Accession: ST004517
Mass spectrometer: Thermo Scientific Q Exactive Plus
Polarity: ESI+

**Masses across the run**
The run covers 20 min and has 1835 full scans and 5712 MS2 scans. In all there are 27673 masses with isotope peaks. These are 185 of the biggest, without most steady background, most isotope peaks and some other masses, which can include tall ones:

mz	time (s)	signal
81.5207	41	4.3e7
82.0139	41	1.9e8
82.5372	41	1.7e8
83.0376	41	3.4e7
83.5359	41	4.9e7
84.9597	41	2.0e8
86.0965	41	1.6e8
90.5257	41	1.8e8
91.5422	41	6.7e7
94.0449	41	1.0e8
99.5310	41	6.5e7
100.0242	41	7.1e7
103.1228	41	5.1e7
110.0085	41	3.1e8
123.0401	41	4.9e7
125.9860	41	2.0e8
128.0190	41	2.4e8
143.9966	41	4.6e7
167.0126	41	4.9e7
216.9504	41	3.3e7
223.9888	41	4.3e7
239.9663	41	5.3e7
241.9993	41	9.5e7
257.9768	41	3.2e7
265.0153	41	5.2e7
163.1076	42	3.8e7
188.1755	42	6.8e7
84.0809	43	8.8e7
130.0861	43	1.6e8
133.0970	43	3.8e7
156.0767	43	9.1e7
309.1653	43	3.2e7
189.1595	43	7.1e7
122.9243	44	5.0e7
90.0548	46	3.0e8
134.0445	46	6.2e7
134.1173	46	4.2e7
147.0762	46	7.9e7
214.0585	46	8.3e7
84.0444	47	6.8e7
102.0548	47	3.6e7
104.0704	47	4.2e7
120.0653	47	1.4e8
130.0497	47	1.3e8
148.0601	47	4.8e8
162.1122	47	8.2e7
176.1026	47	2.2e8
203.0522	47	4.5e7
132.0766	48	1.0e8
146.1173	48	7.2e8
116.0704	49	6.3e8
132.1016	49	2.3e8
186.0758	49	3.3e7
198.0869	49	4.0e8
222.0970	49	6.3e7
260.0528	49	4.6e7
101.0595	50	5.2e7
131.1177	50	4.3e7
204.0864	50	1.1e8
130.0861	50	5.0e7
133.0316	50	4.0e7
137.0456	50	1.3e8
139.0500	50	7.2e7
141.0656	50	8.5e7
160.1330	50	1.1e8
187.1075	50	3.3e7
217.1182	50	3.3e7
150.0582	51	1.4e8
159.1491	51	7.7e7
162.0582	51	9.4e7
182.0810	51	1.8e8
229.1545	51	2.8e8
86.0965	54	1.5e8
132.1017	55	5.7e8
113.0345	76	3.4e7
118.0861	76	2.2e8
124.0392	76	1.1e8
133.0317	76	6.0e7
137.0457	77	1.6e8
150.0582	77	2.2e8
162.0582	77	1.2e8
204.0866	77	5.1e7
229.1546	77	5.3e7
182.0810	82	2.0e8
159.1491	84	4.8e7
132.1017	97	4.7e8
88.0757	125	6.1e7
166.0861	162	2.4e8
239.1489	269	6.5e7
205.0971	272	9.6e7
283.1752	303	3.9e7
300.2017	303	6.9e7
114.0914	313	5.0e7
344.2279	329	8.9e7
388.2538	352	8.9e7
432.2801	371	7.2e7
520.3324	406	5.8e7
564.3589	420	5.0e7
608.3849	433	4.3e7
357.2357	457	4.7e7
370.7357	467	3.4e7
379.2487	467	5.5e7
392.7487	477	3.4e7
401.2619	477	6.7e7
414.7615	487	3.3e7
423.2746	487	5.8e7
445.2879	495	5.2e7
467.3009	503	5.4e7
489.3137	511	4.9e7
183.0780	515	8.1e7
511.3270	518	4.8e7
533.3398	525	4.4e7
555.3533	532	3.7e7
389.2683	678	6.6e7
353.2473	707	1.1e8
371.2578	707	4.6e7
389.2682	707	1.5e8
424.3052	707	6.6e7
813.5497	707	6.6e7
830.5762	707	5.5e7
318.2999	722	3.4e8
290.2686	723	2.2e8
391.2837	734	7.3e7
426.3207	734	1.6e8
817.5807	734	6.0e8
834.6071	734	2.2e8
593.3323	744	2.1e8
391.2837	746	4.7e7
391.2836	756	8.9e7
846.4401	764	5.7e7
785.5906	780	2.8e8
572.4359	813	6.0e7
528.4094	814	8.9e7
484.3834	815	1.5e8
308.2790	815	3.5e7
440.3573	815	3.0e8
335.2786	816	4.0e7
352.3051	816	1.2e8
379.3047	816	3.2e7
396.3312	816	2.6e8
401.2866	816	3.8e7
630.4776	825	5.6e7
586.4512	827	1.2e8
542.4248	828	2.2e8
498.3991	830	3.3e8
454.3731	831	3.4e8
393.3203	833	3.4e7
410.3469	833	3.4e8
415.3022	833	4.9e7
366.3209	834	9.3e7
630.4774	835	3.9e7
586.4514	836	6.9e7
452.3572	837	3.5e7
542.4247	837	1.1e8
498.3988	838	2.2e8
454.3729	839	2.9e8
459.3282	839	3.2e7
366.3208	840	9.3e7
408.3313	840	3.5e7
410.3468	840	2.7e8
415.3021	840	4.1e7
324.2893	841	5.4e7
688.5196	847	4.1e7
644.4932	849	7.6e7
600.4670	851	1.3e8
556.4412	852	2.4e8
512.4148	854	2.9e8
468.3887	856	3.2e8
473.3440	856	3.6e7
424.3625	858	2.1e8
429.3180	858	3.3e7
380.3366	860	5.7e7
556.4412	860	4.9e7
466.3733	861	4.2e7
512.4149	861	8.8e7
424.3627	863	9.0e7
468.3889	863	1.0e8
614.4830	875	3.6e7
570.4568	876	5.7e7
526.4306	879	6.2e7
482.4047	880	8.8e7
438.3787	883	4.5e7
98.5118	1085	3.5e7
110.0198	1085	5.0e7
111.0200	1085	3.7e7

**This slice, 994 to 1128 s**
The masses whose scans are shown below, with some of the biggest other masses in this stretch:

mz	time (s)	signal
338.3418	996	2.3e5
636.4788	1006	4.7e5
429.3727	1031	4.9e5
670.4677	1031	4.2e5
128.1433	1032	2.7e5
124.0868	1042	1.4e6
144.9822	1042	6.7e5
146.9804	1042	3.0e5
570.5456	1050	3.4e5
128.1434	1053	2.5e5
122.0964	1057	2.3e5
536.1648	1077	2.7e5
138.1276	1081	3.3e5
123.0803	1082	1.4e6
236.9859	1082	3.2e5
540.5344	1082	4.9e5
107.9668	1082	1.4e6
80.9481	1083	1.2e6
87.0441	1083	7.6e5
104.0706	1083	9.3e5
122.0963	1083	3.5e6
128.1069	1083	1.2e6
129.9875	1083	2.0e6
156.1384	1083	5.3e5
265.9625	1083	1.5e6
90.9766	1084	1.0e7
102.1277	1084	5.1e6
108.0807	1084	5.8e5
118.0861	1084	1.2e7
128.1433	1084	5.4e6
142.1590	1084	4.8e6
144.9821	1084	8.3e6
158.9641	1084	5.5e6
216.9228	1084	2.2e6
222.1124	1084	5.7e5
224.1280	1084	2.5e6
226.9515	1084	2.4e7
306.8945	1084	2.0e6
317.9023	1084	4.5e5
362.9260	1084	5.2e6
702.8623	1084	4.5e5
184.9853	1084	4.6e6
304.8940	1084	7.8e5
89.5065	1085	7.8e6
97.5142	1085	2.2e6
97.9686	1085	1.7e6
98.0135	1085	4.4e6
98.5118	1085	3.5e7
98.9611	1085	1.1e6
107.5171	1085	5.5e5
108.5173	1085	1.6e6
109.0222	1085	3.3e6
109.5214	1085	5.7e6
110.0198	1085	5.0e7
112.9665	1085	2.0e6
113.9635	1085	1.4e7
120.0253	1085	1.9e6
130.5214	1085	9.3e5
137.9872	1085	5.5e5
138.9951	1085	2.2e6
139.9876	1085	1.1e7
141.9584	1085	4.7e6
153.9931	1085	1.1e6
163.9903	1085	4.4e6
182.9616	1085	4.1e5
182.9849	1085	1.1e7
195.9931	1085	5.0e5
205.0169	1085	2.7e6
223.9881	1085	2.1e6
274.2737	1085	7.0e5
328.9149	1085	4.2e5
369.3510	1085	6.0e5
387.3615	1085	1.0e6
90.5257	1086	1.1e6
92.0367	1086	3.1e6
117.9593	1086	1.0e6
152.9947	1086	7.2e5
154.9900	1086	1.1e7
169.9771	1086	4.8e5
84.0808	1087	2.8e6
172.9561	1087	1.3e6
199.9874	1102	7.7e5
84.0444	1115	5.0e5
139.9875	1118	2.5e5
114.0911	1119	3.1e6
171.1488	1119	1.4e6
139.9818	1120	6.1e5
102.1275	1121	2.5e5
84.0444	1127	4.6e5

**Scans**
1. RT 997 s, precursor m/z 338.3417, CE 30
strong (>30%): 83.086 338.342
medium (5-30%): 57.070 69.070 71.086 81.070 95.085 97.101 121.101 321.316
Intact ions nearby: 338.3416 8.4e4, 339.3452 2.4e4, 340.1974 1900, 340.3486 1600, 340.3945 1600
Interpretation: A weak lead: FA 22:1 amide, C22H43NO, [M+H]+. (p = 0.54).
Fragment ions: 338.342 = precursor; 321.316 = C22H41O+ (loss of NH3); 121.101 = C9H13+; 97.101 = C7H13+; 95.085 = C7H11+; 83.086 = C6H11+; 81.070 = C6H9+; 71.086 = C5H11+; 69.070 = C5H9+; 57.070 = C4H9+

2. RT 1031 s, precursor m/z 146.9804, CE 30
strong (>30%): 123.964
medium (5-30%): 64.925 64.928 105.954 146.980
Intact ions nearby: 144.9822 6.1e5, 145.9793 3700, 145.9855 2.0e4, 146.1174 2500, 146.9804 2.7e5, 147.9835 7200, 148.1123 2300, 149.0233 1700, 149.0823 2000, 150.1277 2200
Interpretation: Likely inorganic or metal-containing ion. (p = 0.65)

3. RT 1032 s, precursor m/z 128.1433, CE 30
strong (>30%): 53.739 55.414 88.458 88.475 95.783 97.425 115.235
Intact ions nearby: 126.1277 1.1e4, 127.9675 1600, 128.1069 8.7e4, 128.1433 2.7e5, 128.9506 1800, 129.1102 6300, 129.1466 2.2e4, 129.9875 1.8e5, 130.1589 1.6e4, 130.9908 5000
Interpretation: The ion is C8H18N+. This scan alone may not settle the call. Much of the strong signal is not assigned to this ion.

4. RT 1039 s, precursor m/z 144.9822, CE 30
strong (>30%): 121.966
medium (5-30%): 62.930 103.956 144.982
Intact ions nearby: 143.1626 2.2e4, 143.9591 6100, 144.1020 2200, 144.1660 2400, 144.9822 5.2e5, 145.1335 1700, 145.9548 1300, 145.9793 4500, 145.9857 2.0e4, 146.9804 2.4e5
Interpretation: Likely inorganic or metal-containing ion. (p = 0.80)

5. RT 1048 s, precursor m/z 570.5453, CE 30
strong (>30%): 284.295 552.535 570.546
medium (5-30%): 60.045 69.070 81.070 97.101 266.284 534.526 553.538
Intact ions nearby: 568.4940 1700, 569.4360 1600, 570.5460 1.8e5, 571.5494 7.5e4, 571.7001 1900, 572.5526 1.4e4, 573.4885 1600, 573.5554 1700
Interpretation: A weak lead: Cer 35:0;O3, C35H71NO4, [M+H]+. (p = 0.51).
Fragment ions: 570.546 = precursor; 552.535 = C35H70NO3+ (loss of H2O); 534.526 = C35H68NO2+ (loss of 2 H2O); 284.295 = C18H38NO+; 266.284 = C18H36N+; 97.101 = C7H13+; 81.070 = C6H9+; 69.070 = C5H9+; 60.045 = C2H6NO+

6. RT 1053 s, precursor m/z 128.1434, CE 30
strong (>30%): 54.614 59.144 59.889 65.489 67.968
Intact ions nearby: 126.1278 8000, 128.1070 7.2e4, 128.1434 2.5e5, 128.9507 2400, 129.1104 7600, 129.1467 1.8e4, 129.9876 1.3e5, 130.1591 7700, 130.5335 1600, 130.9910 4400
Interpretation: Ion formula probably C8H18N+. This scan alone may not settle the call. Much of the strong signal is not assigned to this ion.

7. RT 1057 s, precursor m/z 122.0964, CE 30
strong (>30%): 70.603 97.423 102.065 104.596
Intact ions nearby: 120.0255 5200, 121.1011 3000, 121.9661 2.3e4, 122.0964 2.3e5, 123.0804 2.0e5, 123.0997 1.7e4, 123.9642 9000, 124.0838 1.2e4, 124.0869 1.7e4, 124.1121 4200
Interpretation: Ion formula probably C8H12N+. This scan alone may not settle the call. Much of the strong signal is not assigned to this ion.

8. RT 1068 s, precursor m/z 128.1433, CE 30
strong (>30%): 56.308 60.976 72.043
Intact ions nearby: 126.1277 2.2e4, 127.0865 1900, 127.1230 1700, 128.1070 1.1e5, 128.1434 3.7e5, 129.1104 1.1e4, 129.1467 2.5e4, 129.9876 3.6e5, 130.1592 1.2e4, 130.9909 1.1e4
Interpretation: Ion formula probably C8H18N+. This scan alone may not settle the call. Much of the strong signal is not assigned to this ion.

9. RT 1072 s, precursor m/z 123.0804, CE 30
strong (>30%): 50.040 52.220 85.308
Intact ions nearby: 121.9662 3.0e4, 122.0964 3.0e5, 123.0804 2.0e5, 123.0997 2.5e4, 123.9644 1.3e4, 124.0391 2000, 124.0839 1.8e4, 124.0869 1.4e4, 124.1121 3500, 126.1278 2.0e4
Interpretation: Ion formula probably C8H11O+. This scan alone may not settle the call. Much of the strong signal is not assigned to this ion.

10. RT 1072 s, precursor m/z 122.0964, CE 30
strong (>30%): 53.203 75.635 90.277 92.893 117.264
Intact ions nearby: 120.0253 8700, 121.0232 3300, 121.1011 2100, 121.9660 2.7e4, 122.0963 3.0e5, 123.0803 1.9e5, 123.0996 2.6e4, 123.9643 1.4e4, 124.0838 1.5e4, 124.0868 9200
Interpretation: Ion formula probably C8H12N+. This scan alone may not settle the call. Much of the strong signal is not assigned to this ion.

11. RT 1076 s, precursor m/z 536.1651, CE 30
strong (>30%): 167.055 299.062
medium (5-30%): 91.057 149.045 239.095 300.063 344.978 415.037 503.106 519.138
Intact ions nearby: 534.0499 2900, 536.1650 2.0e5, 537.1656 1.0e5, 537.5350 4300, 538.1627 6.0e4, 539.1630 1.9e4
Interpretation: Likely siloxane background ion. (p = 0.95)

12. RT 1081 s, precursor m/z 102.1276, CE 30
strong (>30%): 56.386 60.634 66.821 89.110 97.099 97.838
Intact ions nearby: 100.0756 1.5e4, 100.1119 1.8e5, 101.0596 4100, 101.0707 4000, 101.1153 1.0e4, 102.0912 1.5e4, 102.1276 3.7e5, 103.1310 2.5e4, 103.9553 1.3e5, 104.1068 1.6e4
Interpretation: Ion formula probably C6H16N+. This scan alone may not settle the call. Much of the strong signal is not assigned to this ion.

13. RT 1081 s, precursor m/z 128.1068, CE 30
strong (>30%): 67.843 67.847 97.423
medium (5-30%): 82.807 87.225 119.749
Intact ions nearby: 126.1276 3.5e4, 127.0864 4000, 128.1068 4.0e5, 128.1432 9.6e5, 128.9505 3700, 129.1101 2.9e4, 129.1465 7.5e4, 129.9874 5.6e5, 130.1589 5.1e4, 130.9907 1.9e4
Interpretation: Ion formula probably C7H14NO+. This scan alone may not settle the call. Much of the strong signal is not assigned to this ion. The spectrum may be mixed.

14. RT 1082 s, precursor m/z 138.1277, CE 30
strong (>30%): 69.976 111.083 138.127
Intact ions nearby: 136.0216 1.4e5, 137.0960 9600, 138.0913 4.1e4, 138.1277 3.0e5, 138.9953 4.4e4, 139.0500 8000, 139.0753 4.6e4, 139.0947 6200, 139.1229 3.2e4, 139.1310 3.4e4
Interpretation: The ion is C9H16N+. This scan alone may not settle the call.

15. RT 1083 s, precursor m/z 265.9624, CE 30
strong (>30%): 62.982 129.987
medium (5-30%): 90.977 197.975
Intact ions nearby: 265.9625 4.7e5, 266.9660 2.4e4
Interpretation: Likely inorganic or metal-containing ion. (p = 0.80)

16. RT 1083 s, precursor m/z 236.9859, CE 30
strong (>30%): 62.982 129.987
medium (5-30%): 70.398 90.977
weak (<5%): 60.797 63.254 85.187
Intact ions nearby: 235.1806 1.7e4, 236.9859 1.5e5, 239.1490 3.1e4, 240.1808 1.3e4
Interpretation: Likely inorganic or metal-containing ion. (p = 0.80)

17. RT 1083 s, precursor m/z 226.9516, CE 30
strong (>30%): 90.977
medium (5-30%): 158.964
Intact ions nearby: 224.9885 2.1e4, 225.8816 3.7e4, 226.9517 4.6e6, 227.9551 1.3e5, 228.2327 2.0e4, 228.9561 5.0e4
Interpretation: Likely salt cluster ion. (p = 0.97)

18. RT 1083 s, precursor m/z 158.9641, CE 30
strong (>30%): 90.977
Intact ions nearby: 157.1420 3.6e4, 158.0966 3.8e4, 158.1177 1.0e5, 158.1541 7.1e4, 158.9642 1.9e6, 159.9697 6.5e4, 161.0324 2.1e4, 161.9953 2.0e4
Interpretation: Likely salt cluster ion. (p = 0.80)

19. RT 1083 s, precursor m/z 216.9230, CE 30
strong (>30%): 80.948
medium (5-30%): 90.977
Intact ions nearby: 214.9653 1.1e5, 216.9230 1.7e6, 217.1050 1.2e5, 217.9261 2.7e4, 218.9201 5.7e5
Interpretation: Likely salt cluster ion: C2H2O4ClNa4+. (p = 0.97)

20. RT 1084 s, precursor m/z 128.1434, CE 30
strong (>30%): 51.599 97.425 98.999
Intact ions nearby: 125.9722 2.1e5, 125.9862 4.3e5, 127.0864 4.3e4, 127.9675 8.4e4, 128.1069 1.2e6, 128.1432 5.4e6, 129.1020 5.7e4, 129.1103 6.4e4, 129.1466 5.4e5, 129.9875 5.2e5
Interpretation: Ion formula probably C8H18N+. This scan alone may not settle the call. Much of the strong signal is not assigned to this ion.

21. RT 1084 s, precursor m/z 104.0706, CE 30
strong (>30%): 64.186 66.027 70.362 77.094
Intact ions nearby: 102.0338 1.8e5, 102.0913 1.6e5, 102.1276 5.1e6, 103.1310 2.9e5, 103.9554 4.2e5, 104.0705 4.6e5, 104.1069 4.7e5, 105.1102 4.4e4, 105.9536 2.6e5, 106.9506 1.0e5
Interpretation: Ion formula probably C4H10NO2+. Another ion of the same compound would help confirm this. Much of the strong signal is not assigned to this ion. The spectrum may be mixed.

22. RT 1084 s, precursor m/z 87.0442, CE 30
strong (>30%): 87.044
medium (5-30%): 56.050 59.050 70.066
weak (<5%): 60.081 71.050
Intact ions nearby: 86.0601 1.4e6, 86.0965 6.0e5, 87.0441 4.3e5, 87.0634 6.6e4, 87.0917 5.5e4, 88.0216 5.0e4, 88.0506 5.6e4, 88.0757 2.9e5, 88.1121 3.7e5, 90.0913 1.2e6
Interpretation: Mass differences fit CO to 59.050. Small ions: 71.050 C4H7O+, 59.050 C3H7O+. No formula scored well. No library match.

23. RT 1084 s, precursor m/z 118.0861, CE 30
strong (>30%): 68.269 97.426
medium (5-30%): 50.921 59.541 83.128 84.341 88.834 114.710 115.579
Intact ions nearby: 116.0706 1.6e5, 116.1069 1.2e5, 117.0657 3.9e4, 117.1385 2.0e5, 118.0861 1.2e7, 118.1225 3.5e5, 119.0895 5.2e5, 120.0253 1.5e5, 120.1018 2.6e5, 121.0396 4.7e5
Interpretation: Ion formula probably C5H12NO2+. This scan alone may not settle the call. Much of the strong signal is not assigned to this ion.

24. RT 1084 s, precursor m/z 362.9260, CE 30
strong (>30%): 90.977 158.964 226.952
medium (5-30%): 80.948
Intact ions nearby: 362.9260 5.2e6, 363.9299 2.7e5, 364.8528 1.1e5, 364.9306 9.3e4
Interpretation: Likely salt cluster ion. (p = 0.80)

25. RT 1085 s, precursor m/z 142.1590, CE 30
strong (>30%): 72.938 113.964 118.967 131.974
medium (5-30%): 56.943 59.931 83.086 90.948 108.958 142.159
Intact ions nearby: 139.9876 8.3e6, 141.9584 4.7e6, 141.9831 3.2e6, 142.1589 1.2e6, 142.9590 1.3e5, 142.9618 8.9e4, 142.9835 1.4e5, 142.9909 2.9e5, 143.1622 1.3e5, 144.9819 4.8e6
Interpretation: Ion formula probably C9H20N+. Much of the strong signal is not assigned to this ion. The spectrum may be mixed.

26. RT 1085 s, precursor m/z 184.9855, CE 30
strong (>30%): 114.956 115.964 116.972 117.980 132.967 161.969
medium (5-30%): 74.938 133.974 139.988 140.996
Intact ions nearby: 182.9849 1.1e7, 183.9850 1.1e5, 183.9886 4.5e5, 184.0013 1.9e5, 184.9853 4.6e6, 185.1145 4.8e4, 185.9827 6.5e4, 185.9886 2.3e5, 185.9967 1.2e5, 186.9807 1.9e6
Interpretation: Likely inorganic or metal-containing ion. (p = 0.80)

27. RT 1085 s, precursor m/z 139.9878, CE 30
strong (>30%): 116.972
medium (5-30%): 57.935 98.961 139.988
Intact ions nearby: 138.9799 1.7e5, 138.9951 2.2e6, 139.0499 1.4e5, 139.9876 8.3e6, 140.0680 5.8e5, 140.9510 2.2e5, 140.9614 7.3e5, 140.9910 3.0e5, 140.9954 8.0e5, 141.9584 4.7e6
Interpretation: Likely inorganic or metal-containing ion. (p = 0.80)

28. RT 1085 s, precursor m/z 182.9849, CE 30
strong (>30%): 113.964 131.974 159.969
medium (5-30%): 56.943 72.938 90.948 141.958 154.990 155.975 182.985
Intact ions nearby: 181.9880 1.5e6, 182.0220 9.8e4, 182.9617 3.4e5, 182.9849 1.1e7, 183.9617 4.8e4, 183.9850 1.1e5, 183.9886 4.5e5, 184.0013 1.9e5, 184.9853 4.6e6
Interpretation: Likely inorganic or metal-containing ion. (p = 0.80)

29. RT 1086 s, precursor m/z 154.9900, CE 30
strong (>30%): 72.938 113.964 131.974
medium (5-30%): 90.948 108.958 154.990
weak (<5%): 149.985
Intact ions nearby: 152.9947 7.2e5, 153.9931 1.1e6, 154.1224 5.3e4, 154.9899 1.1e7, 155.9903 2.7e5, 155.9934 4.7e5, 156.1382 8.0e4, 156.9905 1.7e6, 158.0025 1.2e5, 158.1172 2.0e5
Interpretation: Likely inorganic or metal-containing ion. (p = 0.80)

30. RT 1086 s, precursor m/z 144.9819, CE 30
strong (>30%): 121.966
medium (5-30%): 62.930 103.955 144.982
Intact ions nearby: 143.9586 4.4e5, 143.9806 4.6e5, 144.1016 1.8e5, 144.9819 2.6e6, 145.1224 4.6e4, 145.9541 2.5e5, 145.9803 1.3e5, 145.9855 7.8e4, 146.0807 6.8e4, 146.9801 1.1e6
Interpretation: Likely inorganic or metal-containing ion. (p = 0.80)

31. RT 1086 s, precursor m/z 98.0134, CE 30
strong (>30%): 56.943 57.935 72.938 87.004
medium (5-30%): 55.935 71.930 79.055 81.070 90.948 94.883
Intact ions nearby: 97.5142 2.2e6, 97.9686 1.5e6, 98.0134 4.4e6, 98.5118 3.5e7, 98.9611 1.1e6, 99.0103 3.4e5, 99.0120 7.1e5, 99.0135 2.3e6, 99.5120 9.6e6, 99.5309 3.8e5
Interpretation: No formula scored well. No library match. The spectrum may be mixed.

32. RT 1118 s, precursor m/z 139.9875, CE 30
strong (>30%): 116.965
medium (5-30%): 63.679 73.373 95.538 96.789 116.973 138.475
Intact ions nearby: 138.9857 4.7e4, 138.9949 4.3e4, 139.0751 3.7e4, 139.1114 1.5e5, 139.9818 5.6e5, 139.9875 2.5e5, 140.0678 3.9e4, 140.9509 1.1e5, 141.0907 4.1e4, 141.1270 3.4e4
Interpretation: Likely inorganic or metal-containing ion. This scan alone may not settle the call. (p = 0.78) The spectrum may be mixed.

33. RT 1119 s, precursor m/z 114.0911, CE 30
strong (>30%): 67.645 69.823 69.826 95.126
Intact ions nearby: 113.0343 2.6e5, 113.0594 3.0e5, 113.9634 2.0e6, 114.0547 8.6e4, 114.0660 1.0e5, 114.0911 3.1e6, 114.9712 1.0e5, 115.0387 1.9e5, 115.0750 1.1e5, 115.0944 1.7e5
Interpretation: Ion formula probably C6H12NO+. This scan alone may not settle the call. Much of the strong signal is not assigned to this ion.

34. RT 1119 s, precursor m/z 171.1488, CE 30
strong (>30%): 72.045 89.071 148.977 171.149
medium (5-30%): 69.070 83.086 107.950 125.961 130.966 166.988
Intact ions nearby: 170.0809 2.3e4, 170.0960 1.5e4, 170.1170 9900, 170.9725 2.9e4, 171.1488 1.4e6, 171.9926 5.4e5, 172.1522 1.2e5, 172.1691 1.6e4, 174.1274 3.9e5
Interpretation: Tentatively 3-Cyclohexyl-1,1-dimethylurea, CN(C)C(=O)NC1CCCCC1 (C9H18N2O, [M+H]+). (p = 0.58).
Ranked candidates for C9H18N2O [M+H]+: 0.58 3-Cyclohexyl-1,1-dimethylurea, CN(C)C(=O)NC1CCCCC1; 0.42 other
Fragment ions: 171.149 = precursor; 89.071 = C3H9N2O+ (loss of C6H10); 83.086 = C6H11+ (loss of C3H8N2O); 72.045 = C3H6NO+ (loss of C6H13N); 69.070 = C5H9+

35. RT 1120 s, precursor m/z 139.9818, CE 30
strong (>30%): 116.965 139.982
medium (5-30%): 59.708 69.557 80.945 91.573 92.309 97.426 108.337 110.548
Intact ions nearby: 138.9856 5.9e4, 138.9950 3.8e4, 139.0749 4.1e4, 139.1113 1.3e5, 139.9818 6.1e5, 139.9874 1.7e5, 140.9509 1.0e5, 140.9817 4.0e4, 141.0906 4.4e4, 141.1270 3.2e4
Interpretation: Likely inorganic or metal-containing ion. This scan alone may not settle the call. (p = 0.76)

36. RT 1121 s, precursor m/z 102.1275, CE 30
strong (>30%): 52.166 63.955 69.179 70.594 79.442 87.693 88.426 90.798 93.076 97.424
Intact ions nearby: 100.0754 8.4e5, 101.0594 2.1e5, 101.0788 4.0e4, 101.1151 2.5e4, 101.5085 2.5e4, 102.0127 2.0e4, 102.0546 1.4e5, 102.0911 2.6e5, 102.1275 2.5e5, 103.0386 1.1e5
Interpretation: Ion formula probably C6H16N+. This scan alone may not settle the call. Much of the strong signal is not assigned to this ion. The spectrum may be mixed.

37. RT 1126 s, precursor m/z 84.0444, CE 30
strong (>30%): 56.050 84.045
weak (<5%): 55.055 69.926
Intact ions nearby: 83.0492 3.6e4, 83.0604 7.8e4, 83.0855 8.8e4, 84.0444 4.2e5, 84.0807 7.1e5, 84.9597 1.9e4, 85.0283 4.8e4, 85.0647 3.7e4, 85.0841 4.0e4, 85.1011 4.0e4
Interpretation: Likely formula C4H5NO ([M+H]+, ion C4H6NO+). (p = 0.80) The spectrum may be mixed.
Fragment ions: 84.045 = precursor; 56.050 = C3H6N+ (loss of CO)

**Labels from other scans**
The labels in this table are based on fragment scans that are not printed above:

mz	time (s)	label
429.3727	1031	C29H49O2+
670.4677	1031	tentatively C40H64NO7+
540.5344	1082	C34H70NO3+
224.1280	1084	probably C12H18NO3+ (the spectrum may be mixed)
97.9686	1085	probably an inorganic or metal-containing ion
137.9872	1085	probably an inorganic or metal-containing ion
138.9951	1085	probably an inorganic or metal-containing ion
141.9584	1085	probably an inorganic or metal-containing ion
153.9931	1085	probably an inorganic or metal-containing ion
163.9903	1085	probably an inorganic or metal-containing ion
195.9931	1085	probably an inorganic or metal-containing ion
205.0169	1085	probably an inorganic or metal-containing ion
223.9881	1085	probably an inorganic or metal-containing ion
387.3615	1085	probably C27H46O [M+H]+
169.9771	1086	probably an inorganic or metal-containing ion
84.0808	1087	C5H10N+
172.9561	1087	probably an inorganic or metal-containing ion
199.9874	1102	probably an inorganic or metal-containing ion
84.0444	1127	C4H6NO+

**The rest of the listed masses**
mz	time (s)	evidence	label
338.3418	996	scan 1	tentatively FA 22:1 amide, C22H43NO [M+H]+, usually a lab contaminant
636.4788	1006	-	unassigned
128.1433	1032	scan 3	probably C8H18N+ (the spectrum may be mixed)
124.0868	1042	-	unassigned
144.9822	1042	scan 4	probably an inorganic or metal-containing ion
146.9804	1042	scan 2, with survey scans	probably an isotope peak of 144.9822
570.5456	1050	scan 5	tentatively Cer 35:0;O3, C35H71NO4 [M+H]+
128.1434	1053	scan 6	tentatively C8H18N+ (the spectrum may be mixed)
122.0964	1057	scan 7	tentatively C8H12N+ (the spectrum may be mixed)
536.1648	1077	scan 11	probably a siloxane background ion
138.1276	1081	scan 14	probably C9H16N+
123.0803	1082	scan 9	tentatively C8H11O+ (the spectrum may be mixed)
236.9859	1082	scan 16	probably an inorganic or metal-containing ion
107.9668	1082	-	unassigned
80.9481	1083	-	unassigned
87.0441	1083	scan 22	unassigned
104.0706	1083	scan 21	tentatively C4H10NO2+ (the spectrum may be mixed)
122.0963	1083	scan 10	tentatively C8H12N+ (the spectrum may be mixed)
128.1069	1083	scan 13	tentatively C7H14NO+ (the spectrum may be mixed)
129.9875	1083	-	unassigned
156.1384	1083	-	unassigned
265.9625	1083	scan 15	probably an inorganic or metal-containing ion
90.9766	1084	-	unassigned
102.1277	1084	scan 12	tentatively C6H16N+ (the spectrum may be mixed)
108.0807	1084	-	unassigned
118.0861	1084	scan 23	tentatively C5H12NO2+ (the spectrum may be mixed)
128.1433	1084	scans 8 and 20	tentatively C8H18N+ (the spectrum may be mixed)
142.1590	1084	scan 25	tentatively C9H20N+ (the spectrum may be mixed)
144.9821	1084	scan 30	probably an inorganic or metal-containing ion
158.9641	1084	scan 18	probably a salt cluster ion
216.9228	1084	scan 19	probably a salt cluster ion
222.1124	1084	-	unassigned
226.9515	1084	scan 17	probably a salt cluster ion
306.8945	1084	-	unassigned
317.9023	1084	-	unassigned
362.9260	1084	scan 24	probably a salt cluster ion
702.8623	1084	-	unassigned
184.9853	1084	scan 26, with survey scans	probably an isotope peak of 182.9849
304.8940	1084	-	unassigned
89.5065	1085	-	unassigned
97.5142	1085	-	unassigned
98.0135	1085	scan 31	unassigned
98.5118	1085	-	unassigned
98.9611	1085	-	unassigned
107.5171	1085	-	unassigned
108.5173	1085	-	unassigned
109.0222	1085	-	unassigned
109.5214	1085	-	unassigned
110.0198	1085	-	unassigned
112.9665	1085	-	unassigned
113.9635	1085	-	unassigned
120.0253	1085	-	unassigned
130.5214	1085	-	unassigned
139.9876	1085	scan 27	probably an inorganic or metal-containing ion
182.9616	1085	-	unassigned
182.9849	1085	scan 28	probably an inorganic or metal-containing ion
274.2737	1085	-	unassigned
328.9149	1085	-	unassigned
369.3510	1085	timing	probably [M+H-H2O]+ of the molecule that gives 387.3615 (C27H46O)
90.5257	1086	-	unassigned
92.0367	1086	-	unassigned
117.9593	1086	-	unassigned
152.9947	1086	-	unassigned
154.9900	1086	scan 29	probably an inorganic or metal-containing ion
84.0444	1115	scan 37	probably C4H5NO [M+H]+ (the spectrum may be mixed)
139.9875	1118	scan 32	probably an inorganic or metal-containing ion
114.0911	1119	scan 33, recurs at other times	tentatively C6H12NO+ (the spectrum may be mixed) (perhaps background, or a peak's tail)
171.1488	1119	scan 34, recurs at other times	tentatively 3-Cyclohexyl-1,1-dimethylurea, C9H18N2O [M+H]+ (perhaps background, or a peak's tail)
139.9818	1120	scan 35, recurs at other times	probably an inorganic or metal-containing ion (perhaps background, or a peak's tail)
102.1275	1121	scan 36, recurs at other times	tentatively C6H16N+ (the spectrum may be mixed) (perhaps background, or a peak's tail)

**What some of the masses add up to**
- At 1085 s, 2 masses probably come from one molecule, C27H46O: 387.3615 [M+H]+ and 369.3510 [M+H-H2O]+.